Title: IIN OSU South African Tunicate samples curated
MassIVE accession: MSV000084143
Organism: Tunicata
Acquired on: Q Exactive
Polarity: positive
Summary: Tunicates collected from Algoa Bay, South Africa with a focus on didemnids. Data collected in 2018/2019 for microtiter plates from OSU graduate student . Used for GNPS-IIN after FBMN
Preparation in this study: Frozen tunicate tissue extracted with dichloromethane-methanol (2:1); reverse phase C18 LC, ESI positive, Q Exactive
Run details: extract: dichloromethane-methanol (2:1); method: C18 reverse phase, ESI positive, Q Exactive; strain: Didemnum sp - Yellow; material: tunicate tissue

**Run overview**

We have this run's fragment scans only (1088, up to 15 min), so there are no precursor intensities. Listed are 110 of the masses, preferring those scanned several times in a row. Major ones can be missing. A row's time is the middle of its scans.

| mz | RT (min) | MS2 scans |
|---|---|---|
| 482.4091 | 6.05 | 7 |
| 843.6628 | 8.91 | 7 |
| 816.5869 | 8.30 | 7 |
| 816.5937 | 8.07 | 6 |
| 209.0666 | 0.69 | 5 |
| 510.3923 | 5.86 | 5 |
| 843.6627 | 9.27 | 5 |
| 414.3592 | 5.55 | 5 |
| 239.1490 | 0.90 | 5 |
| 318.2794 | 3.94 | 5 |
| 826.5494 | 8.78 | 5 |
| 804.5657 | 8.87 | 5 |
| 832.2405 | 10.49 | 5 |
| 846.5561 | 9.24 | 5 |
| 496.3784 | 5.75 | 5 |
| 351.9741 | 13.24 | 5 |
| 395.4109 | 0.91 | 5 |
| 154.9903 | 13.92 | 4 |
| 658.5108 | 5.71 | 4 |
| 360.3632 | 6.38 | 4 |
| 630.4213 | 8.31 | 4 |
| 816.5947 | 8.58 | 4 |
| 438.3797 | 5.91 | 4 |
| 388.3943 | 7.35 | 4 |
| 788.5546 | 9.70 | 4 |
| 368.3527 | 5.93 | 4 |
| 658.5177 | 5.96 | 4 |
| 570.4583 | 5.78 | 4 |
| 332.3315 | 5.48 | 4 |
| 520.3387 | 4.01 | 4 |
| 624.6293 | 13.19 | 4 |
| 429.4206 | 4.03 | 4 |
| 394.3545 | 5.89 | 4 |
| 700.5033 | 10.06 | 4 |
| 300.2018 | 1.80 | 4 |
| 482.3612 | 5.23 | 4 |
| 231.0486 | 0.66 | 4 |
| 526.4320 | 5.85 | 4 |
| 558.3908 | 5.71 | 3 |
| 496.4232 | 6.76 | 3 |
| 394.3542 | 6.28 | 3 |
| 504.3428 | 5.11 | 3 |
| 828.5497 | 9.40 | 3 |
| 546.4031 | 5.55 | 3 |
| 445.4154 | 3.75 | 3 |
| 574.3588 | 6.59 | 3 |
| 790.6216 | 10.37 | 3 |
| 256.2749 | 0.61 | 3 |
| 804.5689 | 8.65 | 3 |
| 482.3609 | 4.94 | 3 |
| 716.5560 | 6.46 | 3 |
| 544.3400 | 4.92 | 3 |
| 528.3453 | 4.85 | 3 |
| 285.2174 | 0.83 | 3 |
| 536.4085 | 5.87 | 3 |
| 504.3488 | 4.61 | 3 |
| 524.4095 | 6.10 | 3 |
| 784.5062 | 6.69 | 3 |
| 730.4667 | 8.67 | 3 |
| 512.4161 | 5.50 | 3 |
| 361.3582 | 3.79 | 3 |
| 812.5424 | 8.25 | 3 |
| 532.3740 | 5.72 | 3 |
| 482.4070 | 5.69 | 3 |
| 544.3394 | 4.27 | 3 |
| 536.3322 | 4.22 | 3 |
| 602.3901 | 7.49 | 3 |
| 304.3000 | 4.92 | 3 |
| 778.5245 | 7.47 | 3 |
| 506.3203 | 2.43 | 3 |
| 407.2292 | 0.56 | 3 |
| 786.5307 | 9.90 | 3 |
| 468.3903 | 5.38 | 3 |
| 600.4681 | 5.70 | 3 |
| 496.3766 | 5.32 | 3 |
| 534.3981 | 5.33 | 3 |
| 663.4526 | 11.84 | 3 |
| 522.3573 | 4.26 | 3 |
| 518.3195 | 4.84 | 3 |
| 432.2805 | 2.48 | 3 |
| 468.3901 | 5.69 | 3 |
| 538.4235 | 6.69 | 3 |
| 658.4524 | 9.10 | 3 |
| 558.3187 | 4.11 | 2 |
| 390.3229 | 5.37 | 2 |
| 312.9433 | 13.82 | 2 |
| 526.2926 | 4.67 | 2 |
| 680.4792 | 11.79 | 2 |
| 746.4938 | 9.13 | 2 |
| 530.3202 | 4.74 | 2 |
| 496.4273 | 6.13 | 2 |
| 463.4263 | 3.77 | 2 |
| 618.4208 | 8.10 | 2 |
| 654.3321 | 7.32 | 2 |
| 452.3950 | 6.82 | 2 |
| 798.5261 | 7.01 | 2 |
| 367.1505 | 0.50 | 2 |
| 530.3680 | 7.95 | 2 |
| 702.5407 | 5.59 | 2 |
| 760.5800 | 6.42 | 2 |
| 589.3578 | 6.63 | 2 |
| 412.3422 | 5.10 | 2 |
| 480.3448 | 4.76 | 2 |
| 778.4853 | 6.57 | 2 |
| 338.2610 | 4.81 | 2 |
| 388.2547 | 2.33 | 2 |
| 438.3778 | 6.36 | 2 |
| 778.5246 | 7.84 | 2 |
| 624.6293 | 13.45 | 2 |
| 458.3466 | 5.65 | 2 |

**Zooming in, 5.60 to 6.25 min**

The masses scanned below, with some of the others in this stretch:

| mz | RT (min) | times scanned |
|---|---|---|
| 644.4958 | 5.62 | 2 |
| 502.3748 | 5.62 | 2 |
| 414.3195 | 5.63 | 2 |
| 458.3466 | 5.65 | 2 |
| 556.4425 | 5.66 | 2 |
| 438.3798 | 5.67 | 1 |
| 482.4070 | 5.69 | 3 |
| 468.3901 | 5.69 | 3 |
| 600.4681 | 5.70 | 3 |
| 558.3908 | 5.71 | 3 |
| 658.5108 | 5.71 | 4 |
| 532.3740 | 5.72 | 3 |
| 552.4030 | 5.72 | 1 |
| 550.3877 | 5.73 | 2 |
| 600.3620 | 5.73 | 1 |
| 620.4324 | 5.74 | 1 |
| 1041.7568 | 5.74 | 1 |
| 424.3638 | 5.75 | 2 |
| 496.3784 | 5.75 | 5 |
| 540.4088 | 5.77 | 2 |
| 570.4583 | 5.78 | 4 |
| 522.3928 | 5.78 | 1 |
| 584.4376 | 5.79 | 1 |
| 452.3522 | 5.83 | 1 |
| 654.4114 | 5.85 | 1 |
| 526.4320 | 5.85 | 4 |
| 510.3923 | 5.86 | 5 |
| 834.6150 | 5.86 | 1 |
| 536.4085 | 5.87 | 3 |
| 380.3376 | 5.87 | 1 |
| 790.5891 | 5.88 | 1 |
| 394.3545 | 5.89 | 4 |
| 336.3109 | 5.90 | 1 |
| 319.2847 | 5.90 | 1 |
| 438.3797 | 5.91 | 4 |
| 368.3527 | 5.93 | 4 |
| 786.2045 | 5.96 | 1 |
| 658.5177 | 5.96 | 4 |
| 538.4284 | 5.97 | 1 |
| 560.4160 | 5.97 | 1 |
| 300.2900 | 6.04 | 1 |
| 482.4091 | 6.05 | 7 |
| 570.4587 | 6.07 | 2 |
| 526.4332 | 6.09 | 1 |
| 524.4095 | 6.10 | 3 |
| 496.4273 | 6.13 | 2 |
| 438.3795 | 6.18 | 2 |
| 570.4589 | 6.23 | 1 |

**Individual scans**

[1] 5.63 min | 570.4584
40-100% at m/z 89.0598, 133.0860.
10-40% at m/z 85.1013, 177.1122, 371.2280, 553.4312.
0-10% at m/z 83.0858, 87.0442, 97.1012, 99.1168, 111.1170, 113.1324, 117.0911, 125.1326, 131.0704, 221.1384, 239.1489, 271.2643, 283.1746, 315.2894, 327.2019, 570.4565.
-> Likely formula C29H60O9 ([M+NH4]+, ion C29H64NO9+). Estimated probability 0.97. Class: Organooxygen compounds.
Peaks: 570.4565 = C29H64NO9+ precursor | 553.4312 = C29H61O9+ (loss of NH3) | 371.2280 = C16H35O9+ | 221.1384 = C10H21O5+ | 177.1122 = C8H17O4+ | 133.0860 = C6H13O3+ | 117.0911 = C6H13O2+ | 113.1324 = C8H17+ | 111.1170 = C8H15+ | 97.1012 = C7H13+ | 89.0598 = C4H9O2+ | 87.0442 = C4H7O2+ | 85.1013 = C6H13+
Structure candidates for C29H60O9 [M+NH4]+, most likely first: 24% CCCCCCCCCCCCCOCCOCCOCCOCCOCCOCCOCCOCCO | 4% CCCCCCCCCCCCOCCOCCOCCOCCOCCOCCOCCOCCOC | 3% CC(C)CCCCCCCCCCOCCOCCOCCOCCOCCOCCOCCOCCO | 69% not listed

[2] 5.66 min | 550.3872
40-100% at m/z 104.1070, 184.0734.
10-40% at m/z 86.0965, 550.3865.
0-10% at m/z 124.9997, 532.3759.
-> LPC 20:1, C28H56NO7P, [M+H]+; lysophosphatidylcholine by its class-specific fragments.
Peaks: 550.3865 = C28H57NO7P+ precursor | 532.3759 = C28H55NO6P+ (loss of H2O) | 124.9997 = C2H6O4P+ | 104.1070 = C5H14NO+ | 86.0965 = C5H12N+

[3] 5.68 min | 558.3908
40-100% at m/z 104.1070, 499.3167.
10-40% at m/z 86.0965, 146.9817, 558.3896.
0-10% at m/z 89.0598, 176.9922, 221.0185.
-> Likely formula C28H58NO6P ([M+Na]+, ion C28H58NNaO6P+). Estimated probability 0.99. Class: Glycerophospholipids.
Peaks: 558.3896 = C28H58NNaO6P+ precursor | 499.3167 = C25H49NaO6P+ (loss of C3H9N) | 146.9817 = C2H5NaO4P+ | 104.1070 = C5H14NO+ | 86.0965 = C5H12N+

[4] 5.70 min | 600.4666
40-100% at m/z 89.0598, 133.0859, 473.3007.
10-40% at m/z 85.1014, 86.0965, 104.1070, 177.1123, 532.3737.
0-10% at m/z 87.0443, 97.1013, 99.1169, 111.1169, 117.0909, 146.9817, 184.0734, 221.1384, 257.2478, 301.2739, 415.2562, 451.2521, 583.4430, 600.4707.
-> Ion formula C30H66NO10+; adduct and structure open. Estimated probability 1.00. Class: Organooxygen compounds.
Peaks: 600.4707 = C30H66NO10+ precursor | 583.4430 = C30H63O10+ (loss of NH3) | 301.2739 = C18H37O3+ | 257.2478 = C16H33O2+ | 177.1123 = C8H17O4+ | 133.0859 = C6H13O3+ | 117.0909 = C6H13O2+ | 97.1013 = C7H13+ | 89.0598 = C4H9O2+ | 87.0443 = C4H7O2+ | 85.1014 = C6H13+

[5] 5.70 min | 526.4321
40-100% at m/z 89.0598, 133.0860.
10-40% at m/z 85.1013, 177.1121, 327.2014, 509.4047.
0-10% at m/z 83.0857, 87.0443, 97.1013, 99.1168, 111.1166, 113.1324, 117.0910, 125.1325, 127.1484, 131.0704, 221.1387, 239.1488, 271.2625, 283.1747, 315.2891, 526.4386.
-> Likely formula C27H56O8 ([M+NH4]+, ion C27H60NO8+). Estimated probability 0.96. Class: Organooxygen compounds.
Peaks: 509.4047 = C27H57O8+ (loss of NH3) | 327.2014 = C14H31O8+ | 283.1747 = C12H27O7+ | 271.2625 = C17H35O2+ | 111.1166 = C8H15+ | 99.1168 = C7H15+ | 85.1013 = C6H13+
Structure candidates for C27H56O8 [M+NH4]+, most likely first: 19% CCCCCCCCCCCCCOCCOCCOCCOCCOCCOCCOCCO | 10% CCCCCCCCCCCC(C)OCCOCCOCCOCCOCCOCCOCCO (in silico) | 71% not listed

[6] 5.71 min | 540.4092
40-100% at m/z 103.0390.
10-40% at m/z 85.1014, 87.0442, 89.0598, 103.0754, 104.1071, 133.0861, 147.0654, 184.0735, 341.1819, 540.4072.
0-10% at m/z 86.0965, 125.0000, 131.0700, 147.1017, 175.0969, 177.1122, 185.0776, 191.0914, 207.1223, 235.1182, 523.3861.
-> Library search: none. No confident formula. Small ions: 147.1017 C7H15O3+, 147.0654 C6H11O4+, 133.0861 C6H13O3+, 104.1071 C5H14NO+, 103.0754 C5H11O2+, 103.0390 C4H7O3+, 89.0598 C4H9O2+, 87.0442 C4H7O2+, 86.0965 C5H12N+, 85.1014 C6H13+.

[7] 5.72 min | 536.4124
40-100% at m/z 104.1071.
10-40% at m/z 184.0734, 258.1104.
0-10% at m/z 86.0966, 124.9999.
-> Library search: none. No confident formula. Small ions: 104.1071 C5H14NO+, 86.0966 C5H12N+.

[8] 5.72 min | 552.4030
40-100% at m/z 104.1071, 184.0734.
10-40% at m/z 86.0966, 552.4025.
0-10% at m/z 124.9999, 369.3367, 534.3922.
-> LPC 20:0, C28H58NO7P, [M+H]+; lysophosphatidylcholine by its class-specific fragments. The spectrum gives chain length, not branching or attachment site.
Peaks: 552.4025 = C28H59NO7P+ precursor | 534.3922 = C28H57NO6P+ (loss of H2O) | 124.9999 = C2H6O4P+ | 104.1071 = C5H14NO+ | 86.0966 = C5H12N+

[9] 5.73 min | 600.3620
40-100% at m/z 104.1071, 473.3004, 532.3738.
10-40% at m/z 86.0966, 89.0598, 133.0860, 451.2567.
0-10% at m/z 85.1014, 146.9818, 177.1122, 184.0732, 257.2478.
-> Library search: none. Tentative formulas, best first: C31H51N3NaO7+, score 0.53. The first would be C31H51N3O7 as [M+Na]+. Under C31H51N3NaO7+: assigned product ions: 451.2567 C25H36N2NaO4+, 104.1071 C5H14NO+, 86.0966 C5H12N+.

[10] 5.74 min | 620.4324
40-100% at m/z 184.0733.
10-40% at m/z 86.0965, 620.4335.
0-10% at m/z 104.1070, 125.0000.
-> [M+H]+ of PC 24:1, C32H62NO8P. Estimated probability 1.00.
Peaks: 620.4335 = C32H63NO8P+ precursor | 125.0000 = C2H6O4P+ | 86.0965 = C5H12N+

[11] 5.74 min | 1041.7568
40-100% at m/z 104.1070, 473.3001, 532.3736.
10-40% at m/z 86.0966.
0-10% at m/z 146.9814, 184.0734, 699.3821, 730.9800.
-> Likely the lipid LPC O-18:0 (C26H56NO6P, [2M+Na]+). This ion alone may not settle the call. Estimated probability 0.77.
Peaks: 104.1070 = C5H14NO+ | 86.0966 = C5H12N+

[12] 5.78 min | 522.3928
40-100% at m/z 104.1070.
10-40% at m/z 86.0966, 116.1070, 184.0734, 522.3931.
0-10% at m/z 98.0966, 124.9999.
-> [M+H]+ of LPC O-19:1, C27H56NO6P. Estimated probability 0.95.
Peaks: 522.3931 = C27H57NO6P+ precursor | 124.9999 = C2H6O4P+ | 116.1070 = C6H14NO+ | 104.1070 = C5H14NO+ | 86.0966 = C5H12N+

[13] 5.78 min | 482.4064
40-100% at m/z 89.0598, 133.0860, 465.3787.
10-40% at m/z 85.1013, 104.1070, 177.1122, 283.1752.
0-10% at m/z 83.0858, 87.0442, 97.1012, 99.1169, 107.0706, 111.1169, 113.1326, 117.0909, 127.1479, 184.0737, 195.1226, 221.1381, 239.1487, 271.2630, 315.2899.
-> Likely formula C25H52O7 ([M+NH4]+, ion C25H56NO7+). Estimated probability 0.99.
Peaks: 465.3787 = C25H53O7+ (loss of NH3) | 283.1752 = C12H27O7+ | 239.1487 = C10H23O6+ | 195.1226 = C8H19O5+ | 111.1169 = C8H15+ | 99.1169 = C7H15+ | 85.1013 = C6H13+

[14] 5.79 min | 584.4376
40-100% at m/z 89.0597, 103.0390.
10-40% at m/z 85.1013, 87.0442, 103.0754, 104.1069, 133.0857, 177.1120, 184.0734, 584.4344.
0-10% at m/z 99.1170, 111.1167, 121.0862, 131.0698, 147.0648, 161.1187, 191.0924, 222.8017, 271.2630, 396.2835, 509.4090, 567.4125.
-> Likely formula C29H58O10 ([M+NH4]+, ion C29H62NO10+). Estimated probability 0.94. Class: Carboxylic acids and derivatives.
Peaks: 584.4344 = C29H62NO10+ precursor | 567.4125 = C29H59O10+ (loss of NH3) | 271.2630 = C17H35O2+ | 191.0924 = C8H15O5+ | 177.1120 = C8H17O4+ | 147.0648 = C6H11O4+ | 133.0857 = C6H13O3+ | 131.0698 = C6H11O3+ | 121.0862 = C5H13O3+ | 111.1167 = C8H15+ | 103.0754 = C5H11O2+ | 103.0390 = C4H7O3+ | 99.1170 = C7H15+ | 89.0597 = C4H9O2+ | 87.0442 = C4H7O2+ | 85.1013 = C6H13+
Structure candidates for C29H58O10 [M+NH4]+, most likely first: 23% CCCCCCCCCCCCCOCCOCCOCCOCCOCCOCCOCCOCC(=O)O | 77% not listed

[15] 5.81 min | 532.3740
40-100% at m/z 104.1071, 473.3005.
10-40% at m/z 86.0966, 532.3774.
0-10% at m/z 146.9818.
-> Appears at about the same time as scan 11, and together they fit one molecule, C26H56NO6P, as [2M+Na]+ there and [M+Na]+ here. Likely the lipid LPC O-18:0 (C26H56NO6P, [M+Na]+). Estimated probability 0.84.
Peaks: 532.3774 = C26H56NNaO6P+ precursor | 473.3005 = C23H47NaO6P+ (loss of C3H9N) | 146.9818 = C2H5NaO4P+ | 104.1071 = C5H14NO+ | 86.0966 = C5H12N+

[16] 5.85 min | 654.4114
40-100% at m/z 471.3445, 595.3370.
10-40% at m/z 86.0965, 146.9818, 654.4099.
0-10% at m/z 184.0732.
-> Tentative composition C33H62NNaO8P+.
Peaks: 654.4099 = C33H62NNaO8P+ precursor | 595.3370 = C30H53NaO8P+ (loss of C3H9N) | 146.9818 = C2H5NaO4P+ | 86.0965 = C5H12N+

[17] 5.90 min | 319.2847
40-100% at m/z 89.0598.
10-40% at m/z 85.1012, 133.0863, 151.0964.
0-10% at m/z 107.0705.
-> Putatively Triethylene Glycol Monododecyl Ether (C18H38O4, [M+H]+): CCCCCCCCCCCCOCCOCCOCCO The spectrum does not place double bonds or branches.
Peaks: 151.0964 = C6H15O4+ | 107.0705 = C4H11O3+ | 85.1012 = C6H13+

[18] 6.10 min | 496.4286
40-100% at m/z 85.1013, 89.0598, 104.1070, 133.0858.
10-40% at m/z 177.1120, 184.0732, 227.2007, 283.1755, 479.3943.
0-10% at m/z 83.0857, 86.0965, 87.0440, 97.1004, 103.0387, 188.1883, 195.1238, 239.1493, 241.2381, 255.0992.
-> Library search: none. No confident formula. Small ions: 133.0858 C6H13O3+, 104.1070 C5H14NO+, 103.0387 C4H7O3+, 89.0598 C4H9O2+, 87.0440 C4H7O2+, 86.0965 C5H12N+, 85.1013 C6H13+.

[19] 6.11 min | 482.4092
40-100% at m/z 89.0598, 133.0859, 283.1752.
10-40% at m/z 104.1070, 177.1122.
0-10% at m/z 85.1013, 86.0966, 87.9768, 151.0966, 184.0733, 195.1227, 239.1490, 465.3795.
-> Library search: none. No confident formula. Small ions: 133.0859 C6H13O3+, 104.1070 C5H14NO+, 89.0598 C4H9O2+.

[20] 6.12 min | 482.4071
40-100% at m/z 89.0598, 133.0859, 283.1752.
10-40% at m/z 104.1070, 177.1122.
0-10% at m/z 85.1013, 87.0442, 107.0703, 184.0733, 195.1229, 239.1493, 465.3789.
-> Likely formula C25H52O7 ([M+NH4]+, ion C25H56NO7+). Estimated probability 0.88. Class: Organooxygen compounds.
Peaks: 283.1752 = C12H27O7+ | 239.1493 = C10H23O6+
Structure candidates for C25H52O7 [M+NH4]+, most likely first: 27% CCCCCCCCCCCCCOCCOCCOCCOCCOCCOCCO | 8% CCCCCCCCCCCC(C)OCCOCCOCCOCCOCCOCCO (in silico) | 65% not listed

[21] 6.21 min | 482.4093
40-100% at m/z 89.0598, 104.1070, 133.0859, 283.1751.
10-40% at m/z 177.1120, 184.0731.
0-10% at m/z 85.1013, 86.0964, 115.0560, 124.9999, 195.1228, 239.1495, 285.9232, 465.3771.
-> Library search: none. No confident formula. Small ions: 133.0859 C6H13O3+, 104.1070 C5H14NO+, 89.0598 C4H9O2+, 86.0964 C5H12N+.

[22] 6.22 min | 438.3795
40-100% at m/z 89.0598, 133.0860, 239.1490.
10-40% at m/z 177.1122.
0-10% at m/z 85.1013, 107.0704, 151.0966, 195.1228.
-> Likely formula C23H48O6 ([M+NH4]+, ion C23H52NO6+). Estimated probability 0.89. Class: Organooxygen compounds.
Peaks: 239.1490 = C10H23O6+ | 195.1228 = C8H19O5+ | 151.0966 = C6H15O4+
Structure candidates for C23H48O6 [M+NH4]+, most likely first: 20% 2-[2-[2-[2-(2-tridecoxyethoxy)ethoxy]ethoxy]ethoxy]ethanol, CCCCCCCCCCCCCOCCOCCOCCOCCOCCO | 11% CCCCCCCCCCCC(C)OCCOCCOCCOCCOCCO (in silico) | 69% not listed

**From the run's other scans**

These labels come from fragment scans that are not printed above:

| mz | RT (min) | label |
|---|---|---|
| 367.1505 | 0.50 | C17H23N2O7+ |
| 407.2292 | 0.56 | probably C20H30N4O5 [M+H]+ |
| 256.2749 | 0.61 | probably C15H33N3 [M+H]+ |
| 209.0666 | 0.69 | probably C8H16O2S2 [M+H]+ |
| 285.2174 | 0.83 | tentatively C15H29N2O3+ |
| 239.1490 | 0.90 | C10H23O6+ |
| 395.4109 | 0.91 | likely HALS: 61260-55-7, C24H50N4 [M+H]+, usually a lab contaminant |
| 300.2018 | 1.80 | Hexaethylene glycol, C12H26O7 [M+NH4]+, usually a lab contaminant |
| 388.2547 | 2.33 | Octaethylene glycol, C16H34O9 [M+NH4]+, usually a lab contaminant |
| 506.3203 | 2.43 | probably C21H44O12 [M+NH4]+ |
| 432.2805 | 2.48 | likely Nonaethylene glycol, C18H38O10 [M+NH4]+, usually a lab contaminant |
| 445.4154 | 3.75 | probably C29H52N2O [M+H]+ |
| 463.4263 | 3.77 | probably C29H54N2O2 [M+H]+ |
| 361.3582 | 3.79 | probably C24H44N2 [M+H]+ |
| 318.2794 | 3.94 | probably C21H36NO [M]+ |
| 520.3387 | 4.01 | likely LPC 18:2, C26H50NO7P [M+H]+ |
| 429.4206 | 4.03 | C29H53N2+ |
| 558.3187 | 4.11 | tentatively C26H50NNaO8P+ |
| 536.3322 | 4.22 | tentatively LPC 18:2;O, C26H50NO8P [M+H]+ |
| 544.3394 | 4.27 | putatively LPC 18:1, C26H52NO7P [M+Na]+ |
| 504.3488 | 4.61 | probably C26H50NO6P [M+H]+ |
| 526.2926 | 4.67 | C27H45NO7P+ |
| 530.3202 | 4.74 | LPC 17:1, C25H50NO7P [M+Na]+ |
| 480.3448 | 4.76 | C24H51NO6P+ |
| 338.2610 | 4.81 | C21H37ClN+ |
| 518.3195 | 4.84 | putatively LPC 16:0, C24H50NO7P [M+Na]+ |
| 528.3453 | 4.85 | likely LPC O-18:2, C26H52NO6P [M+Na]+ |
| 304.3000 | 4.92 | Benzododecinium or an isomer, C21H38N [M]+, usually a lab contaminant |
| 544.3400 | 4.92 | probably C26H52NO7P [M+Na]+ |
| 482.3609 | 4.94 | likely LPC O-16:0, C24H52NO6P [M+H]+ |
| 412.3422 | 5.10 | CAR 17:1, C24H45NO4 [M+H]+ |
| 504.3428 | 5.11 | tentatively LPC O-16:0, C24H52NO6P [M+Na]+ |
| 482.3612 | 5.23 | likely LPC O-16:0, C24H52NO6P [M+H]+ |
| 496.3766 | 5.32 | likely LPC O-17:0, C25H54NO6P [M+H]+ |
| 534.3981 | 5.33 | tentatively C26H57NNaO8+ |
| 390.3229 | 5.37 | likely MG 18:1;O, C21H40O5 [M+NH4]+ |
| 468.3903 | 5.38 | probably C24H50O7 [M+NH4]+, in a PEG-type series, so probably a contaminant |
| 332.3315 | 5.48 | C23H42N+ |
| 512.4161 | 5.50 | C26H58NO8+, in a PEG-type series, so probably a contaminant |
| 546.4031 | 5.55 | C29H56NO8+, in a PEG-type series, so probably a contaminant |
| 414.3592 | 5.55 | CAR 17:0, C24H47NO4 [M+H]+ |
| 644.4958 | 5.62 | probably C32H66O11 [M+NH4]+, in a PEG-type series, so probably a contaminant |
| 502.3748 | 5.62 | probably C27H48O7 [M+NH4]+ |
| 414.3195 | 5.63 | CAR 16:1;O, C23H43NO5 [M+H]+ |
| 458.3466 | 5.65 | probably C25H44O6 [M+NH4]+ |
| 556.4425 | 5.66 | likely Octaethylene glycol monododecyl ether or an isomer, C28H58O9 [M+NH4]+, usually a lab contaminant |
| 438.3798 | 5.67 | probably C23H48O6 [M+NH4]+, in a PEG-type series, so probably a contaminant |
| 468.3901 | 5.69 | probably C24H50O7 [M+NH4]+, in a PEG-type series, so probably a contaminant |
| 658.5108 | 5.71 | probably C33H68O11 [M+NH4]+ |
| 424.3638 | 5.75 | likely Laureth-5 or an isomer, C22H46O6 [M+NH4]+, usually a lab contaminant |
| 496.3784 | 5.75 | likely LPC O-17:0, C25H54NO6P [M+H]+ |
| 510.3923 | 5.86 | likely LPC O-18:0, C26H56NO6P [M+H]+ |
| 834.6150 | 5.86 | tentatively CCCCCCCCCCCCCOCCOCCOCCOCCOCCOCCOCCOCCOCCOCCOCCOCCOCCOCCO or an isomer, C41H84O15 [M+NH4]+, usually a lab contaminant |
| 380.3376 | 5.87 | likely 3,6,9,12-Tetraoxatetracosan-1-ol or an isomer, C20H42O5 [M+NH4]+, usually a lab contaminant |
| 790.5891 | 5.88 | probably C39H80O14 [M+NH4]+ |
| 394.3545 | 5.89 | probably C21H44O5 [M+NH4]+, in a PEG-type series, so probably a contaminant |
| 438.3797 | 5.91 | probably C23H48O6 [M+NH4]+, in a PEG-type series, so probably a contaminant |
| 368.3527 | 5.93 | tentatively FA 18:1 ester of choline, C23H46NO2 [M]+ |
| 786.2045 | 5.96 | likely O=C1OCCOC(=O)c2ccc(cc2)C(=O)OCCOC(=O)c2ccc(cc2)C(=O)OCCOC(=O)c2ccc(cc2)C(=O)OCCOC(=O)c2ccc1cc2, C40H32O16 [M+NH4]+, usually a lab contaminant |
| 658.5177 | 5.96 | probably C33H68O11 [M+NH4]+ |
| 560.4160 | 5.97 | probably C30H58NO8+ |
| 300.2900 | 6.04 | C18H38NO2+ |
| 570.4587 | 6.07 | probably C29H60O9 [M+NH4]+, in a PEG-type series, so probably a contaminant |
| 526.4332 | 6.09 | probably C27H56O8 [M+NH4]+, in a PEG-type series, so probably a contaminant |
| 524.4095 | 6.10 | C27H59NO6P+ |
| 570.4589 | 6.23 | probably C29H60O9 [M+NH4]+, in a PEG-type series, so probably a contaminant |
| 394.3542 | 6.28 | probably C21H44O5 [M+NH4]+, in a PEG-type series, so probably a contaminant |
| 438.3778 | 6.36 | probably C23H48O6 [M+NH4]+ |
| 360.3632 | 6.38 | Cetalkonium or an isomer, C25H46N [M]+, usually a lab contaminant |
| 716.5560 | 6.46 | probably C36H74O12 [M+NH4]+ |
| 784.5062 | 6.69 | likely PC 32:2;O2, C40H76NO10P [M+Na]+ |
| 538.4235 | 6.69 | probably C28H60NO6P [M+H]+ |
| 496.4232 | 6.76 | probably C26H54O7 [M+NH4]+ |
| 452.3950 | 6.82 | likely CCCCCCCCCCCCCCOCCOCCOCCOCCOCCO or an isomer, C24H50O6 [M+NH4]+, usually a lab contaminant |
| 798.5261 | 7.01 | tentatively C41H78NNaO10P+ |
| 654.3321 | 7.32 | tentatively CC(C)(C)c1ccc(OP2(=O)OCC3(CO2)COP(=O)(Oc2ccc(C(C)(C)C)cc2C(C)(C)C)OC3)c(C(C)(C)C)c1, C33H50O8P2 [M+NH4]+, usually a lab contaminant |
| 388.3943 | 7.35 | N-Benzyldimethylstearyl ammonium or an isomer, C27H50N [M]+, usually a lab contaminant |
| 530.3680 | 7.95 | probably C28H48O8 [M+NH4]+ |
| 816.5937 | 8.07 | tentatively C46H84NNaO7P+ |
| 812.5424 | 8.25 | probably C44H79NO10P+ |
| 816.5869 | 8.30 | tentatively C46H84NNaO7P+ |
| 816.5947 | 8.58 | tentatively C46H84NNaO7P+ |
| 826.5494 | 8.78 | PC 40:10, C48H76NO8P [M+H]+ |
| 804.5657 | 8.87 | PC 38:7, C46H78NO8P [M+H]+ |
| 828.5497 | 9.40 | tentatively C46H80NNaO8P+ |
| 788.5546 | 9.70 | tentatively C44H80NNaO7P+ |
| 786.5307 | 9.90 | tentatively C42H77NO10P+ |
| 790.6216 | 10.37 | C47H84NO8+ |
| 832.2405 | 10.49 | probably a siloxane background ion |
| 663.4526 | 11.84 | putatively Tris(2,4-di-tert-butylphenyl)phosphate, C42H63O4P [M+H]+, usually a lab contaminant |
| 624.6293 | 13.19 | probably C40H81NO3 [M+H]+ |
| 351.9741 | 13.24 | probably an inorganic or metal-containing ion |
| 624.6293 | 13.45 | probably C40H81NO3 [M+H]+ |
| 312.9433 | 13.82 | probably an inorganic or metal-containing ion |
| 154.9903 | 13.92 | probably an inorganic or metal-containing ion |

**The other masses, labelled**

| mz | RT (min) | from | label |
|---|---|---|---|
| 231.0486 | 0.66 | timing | probably [M+Na]+ of the molecule that gives 209.0666 (C8H16O2S2) |
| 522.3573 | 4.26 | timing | probably [M+H]+ of the molecule that gives 544.3394 (putatively LPC 18:1) |
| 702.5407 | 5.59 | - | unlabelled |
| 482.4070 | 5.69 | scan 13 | probably C25H52O7 [M+NH4]+, in a PEG-type series, so probably a contaminant |
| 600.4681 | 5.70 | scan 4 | C30H66NO10+, in a PEG-type series, so probably a contaminant |
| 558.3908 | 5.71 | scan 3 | probably C28H58NO6P [M+Na]+ |
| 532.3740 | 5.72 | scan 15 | likely LPC O-18:0, C26H56NO6P [M+Na]+ |
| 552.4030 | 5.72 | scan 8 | LPC 20:0, C28H58NO7P [M+H]+ |
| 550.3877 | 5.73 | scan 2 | LPC 20:1, C28H56NO7P [M+H]+ |
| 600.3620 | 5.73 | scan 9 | unlabelled |
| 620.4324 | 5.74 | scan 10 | PC 24:1, C32H62NO8P [M+H]+ |
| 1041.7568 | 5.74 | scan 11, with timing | probably [2M+Na]+ of the molecule that gives 532.3740 (likely LPC O-18:0) |
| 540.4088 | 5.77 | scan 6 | unlabelled |
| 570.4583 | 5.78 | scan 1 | probably C29H60O9 [M+NH4]+, in a PEG-type series, so probably a contaminant |
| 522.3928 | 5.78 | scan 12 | LPC O-19:1, C27H56NO6P [M+H]+ |
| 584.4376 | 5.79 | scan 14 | probably C29H58O10 [M+NH4]+ |
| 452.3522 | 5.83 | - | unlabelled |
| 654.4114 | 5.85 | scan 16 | tentatively C33H62NNaO8P+ |
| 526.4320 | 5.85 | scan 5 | probably C27H56O8 [M+NH4]+, in a PEG-type series, so probably a contaminant |
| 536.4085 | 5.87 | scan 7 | unlabelled |
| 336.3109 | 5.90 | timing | probably [M+NH4]+ of the molecule that gives 319.2847 (putatively Triethylene Glycol Monododecyl Ether or an isomer), usually a lab contaminant |
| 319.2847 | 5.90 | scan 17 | putatively Triethylene Glycol Monododecyl Ether or an isomer, C18H38O4 [M+H]+, usually a lab contaminant |
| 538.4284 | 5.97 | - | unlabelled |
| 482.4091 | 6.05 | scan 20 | probably C25H52O7 [M+NH4]+ |
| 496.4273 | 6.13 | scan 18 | unlabelled |
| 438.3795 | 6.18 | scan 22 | probably C23H48O6 [M+NH4]+, in a PEG-type series, so probably a contaminant |
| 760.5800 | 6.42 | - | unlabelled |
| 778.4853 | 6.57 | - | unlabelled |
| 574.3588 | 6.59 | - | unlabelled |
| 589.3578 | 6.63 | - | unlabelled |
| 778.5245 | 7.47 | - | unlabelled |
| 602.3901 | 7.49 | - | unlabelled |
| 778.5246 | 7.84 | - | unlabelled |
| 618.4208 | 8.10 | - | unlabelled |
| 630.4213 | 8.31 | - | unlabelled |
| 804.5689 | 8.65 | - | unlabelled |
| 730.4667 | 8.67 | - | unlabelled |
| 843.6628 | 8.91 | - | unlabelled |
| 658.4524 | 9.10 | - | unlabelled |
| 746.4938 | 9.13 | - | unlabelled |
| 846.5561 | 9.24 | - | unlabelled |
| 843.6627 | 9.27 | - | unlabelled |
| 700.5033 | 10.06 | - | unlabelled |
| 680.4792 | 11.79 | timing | probably [M+NH4]+ of the molecule that gives 663.4526 (putatively Tris(2,4-di-tert-butylphenyl)phosphate), usually a lab contaminant |

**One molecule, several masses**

- At 0.69 min, 2 masses probably come from one molecule, C8H16O2S2: 209.0666 [M+H]+ and 231.0486 [M+Na]+.
- At 4.27 min, 2 masses probably come from one molecule, putatively LPC 18:1 (C26H52NO7P): 544.3394 [M+Na]+ and 522.3573 [M+H]+.
- At 5.72 min, 2 masses probably come from one molecule, likely LPC O-18:0 (C26H56NO6P): 532.3740 [M+Na]+ and 1041.7568 [2M+Na]+.
- At 5.90 min, 2 masses probably come from one molecule, putatively Triethylene Glycol Monododecyl Ether or an isomer (C18H38O4), usually a lab contaminant: 319.2847 [M+H]+ and 336.3109 [M+NH4]+.
- At 11.84 min, 2 masses probably come from one molecule, putatively Tris(2,4-di-tert-butylphenyl)phosphate (C42H63O4P), usually a lab contaminant: 663.4526 [M+H]+ and 680.4792 [M+NH4]+.